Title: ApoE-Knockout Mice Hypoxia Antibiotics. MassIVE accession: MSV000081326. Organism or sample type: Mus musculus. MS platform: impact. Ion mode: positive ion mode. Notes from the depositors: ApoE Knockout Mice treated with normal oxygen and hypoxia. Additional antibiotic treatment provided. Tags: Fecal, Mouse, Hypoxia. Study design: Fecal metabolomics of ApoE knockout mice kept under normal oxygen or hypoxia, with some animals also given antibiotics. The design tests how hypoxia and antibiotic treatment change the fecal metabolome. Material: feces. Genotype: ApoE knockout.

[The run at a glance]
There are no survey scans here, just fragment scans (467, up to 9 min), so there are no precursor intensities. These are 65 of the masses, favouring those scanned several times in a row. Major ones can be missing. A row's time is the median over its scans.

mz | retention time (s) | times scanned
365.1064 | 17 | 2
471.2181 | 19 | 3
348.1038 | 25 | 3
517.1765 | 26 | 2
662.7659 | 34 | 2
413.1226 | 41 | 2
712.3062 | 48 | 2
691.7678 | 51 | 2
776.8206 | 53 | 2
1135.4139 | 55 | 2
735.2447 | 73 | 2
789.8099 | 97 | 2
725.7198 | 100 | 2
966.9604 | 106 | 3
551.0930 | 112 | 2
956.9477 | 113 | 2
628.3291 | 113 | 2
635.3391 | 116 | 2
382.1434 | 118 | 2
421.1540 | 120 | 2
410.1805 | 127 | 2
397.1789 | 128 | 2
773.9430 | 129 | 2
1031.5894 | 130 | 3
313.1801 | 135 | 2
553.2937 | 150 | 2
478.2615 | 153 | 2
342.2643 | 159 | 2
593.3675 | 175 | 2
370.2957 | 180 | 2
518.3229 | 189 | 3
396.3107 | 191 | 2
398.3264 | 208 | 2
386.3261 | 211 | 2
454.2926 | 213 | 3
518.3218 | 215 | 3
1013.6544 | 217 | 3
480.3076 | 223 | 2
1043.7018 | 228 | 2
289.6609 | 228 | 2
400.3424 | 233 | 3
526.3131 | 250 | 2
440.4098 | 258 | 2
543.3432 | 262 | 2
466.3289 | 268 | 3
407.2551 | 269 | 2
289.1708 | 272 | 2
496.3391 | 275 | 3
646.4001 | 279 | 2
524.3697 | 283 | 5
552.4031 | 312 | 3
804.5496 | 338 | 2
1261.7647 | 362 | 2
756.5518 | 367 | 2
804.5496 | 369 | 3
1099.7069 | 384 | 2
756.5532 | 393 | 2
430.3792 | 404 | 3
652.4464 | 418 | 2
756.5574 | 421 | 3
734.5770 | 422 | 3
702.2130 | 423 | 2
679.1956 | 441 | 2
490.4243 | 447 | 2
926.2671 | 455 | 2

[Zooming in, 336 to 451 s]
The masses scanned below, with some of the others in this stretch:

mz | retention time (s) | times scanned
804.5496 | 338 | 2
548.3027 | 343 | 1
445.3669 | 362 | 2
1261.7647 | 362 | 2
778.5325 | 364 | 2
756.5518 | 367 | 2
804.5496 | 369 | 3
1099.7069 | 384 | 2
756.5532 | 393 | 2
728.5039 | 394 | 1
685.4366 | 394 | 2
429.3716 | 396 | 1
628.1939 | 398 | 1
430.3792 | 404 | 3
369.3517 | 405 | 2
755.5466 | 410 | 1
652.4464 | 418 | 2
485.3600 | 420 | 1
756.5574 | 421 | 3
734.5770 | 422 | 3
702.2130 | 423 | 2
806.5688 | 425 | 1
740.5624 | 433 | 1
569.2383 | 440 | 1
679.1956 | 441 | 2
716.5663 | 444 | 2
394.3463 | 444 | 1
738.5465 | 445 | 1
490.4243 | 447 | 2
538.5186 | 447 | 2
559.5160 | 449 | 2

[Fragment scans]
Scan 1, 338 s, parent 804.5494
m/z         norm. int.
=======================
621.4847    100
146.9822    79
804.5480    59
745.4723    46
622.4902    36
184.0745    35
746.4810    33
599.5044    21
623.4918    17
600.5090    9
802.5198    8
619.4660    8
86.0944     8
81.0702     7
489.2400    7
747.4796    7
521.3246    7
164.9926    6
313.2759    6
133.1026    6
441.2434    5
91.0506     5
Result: A weak lead: PC 36:4, C44H80NO8P, [M+Na]+.
Peaks: 81.0702 = C6H9+ | 133.1026 = C10H13+ | 146.9822 = C2H5NaO4P+ | 164.9926 = C2H7NaO5P+ | 489.2400 = C25H39NaO6P+ | 745.4723 = C41H71NaO8P+ loss of C3H9N | 804.5480 = precursor

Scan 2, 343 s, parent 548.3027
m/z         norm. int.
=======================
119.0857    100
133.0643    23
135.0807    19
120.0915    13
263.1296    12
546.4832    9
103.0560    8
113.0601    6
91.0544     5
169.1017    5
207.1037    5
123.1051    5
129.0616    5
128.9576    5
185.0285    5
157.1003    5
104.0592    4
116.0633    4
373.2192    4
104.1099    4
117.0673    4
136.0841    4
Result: By mass alone: 169.1017 C13H13+, 119.0857 C9H11+, 91.0544 C7H7+.

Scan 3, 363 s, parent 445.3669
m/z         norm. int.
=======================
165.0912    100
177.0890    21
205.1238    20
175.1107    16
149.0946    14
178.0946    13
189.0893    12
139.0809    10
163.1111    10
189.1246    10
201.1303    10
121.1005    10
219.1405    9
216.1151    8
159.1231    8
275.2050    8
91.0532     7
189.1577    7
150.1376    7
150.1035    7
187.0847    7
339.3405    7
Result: Best ion formula, uncertain: C29H49O3+.
Peaks: 91.0532 = C7H7+ | 121.1005 = C9H13+ | 163.1111 = C11H15O+ | 165.0912 = C10H13O2+ | 175.1107 = C12H15O+ | 205.1238 = C13H17O2+

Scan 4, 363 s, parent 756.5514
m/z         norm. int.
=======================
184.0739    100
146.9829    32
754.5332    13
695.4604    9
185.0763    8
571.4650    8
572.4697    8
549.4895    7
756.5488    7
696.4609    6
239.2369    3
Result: Likely formula C42H78NO8P ([M+H]+, ion C42H79NO8P+). Likely class: Glycerophospholipids.
Peaks: 146.9829 = C4H4O4P+ | 184.0739 = C5H15NO4P+ | 549.4895 = C35H65O4+ | 572.4697 = C36H62NO4+ | 756.5488 = precursor

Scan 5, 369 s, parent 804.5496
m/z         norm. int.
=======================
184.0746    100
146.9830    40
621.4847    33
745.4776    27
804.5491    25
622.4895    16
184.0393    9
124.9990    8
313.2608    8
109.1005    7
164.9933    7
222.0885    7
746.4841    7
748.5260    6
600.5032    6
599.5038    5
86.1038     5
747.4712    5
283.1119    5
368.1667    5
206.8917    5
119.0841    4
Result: Likely the lipid PC 38:7 (C46H78NO8P, [M+H]+).
Peaks: 109.1005 = C8H13+ | 124.9990 = C2H6O4P+ | 146.9830 = C4H4O4P+ | 184.0393 = C11H6NO2+ | 222.0885 = C8H17NO4P+ | 368.1667 = C25H22NO2+ | 599.5038 = C39H67O4+ | 745.4776 = C43H70O8P+ loss of C3H9N | 748.5260 = C43H75NO7P+ loss of C3H4O | 804.5491 = precursor

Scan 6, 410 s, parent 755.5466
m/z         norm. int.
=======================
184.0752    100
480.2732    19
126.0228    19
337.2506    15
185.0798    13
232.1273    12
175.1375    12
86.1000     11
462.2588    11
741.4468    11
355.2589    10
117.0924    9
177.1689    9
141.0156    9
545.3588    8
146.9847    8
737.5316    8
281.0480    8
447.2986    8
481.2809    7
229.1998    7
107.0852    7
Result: By mass alone: 107.0852 C8H11+.

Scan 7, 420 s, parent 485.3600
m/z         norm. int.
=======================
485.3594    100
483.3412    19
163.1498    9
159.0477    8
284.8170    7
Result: Best ion formula, uncertain: C29H50NaO4+. This ion alone may not settle the call.

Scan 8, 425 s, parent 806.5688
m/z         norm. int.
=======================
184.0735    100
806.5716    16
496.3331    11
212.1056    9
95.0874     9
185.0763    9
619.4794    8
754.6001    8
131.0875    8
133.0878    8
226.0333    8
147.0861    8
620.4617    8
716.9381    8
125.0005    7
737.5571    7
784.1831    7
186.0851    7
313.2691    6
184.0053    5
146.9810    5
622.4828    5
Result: Likely formula C46H80NO8P ([M+H]+, ion C46H81NO8P+). Likely class: Glycerophospholipids.
Peaks: 125.0005 = C2H6O4P+ | 184.0735 = C5H15NO4P+ | 620.4617 = C33H67NO7P+ | 806.5716 = precursor

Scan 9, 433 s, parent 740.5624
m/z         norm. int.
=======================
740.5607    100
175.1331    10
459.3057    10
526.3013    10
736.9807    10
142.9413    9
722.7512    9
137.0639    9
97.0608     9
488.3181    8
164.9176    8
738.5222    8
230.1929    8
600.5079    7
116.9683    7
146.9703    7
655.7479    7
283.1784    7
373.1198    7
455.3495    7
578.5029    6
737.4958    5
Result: Best ion formula, uncertain: C42H79NO7P+. A better scan would help confirm this.

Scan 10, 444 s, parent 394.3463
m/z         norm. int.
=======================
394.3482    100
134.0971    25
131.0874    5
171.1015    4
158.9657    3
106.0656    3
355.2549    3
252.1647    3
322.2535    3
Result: [M+H]+ of C28H43N; best candidate, uncertain: DODPA, CC(C)(C)CC(C)(C)c1ccc(Nc2ccc(C(C)(C)CC(C)(C)C)cc2)cc1. A better scan would help confirm this.
Chance of each structure for C28H43N [M+H]+: DODPA, CC(C)(C)CC(C)(C)c1ccc(Nc2ccc(C(C)(C)CC(C)(C)C)cc2)cc1 (65%) | CCC(C)CC(C)(C)c1ccc(Nc2ccc(C(C)(C)CC(C)(C)C)cc2)cc1 (5%) | not listed (30%)
Peaks: 106.0656 = C7H8N+ | 134.0971 = C9H12N+ | 322.2535 = C23H32N+ loss of C5H12 | 394.3482 = precursor

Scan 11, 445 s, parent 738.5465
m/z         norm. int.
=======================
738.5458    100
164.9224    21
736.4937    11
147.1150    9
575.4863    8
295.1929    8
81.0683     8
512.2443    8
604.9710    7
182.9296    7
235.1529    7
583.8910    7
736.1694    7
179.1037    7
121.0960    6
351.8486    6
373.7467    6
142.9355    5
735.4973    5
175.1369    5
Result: Best ion formula, uncertain: C42H77NO7P+. A better scan would help confirm this.

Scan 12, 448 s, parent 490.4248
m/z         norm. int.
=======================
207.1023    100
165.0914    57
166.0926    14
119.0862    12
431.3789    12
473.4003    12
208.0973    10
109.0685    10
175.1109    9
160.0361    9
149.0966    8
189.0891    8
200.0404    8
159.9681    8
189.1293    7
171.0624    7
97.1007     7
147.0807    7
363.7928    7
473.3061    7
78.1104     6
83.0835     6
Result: [M+NH4]+ of C31H52O3; a weak lead is alpha-TOCHOPHERYL ACETATE, CC(=O)Oc1c(C)c(C)c2c(c1C)CCC(C)(CCCC(C)CCCC(C)CCCC(C)C)O2 or something close to it. Likely class: Prenol lipids.
Peaks: 97.1007 = C7H13+ | 119.0862 = C9H11+ | 147.0807 = C10H11O+ | 149.0966 = C10H13O+ | 165.0914 = C10H13O2+ | 175.1109 = C12H15O+ | 207.1023 = C12H15O3+ | 208.0973 = C11H14NO3+ | 473.4003 = C31H53O3+ loss of NH3

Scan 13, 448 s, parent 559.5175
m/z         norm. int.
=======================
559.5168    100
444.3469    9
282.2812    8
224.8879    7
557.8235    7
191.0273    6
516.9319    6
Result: Ion formula C34H68N2NaO2+; adduct and structure open. This ion alone may not settle the call.

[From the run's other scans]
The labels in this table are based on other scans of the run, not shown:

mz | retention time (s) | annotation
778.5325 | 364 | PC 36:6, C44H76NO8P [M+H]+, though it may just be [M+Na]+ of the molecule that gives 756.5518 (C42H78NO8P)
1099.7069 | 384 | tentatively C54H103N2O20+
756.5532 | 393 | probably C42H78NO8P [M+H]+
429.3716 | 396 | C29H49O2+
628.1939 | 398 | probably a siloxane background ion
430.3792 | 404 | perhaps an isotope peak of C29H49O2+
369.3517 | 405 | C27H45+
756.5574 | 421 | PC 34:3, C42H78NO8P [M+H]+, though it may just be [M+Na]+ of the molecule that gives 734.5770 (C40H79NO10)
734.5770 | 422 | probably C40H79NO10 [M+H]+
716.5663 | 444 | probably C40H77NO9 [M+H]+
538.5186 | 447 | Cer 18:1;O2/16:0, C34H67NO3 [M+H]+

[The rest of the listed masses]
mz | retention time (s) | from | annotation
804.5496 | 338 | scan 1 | tentatively PC 36:4, C44H80NO8P [M+Na]+
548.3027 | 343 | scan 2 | no label
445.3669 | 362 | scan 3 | tentatively C29H49O3+
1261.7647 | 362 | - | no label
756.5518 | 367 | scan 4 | probably C42H78NO8P [M+H]+
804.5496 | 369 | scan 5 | likely PC 38:7, C46H78NO8P [M+H]+
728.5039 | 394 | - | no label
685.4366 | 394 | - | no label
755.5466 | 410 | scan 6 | no label
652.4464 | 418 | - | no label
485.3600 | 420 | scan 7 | tentatively C29H50NaO4+
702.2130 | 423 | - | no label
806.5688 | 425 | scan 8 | probably C46H80NO8P [M+H]+
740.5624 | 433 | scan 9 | tentatively C42H79NO7P+
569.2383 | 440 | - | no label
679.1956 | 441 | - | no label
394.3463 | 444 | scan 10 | tentatively DODPA, C28H43N [M+H]+, usually a lab contaminant
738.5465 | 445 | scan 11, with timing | tentatively C42H77NO7P+, though it may just be [M+Na]+ of the molecule that gives 716.5663 (C40H77NO9)
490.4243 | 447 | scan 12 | tentatively alpha-TOCHOPHERYL ACETATE or an isomer, C31H52O3 [M+NH4]+
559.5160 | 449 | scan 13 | probably C34H68N2NaO2+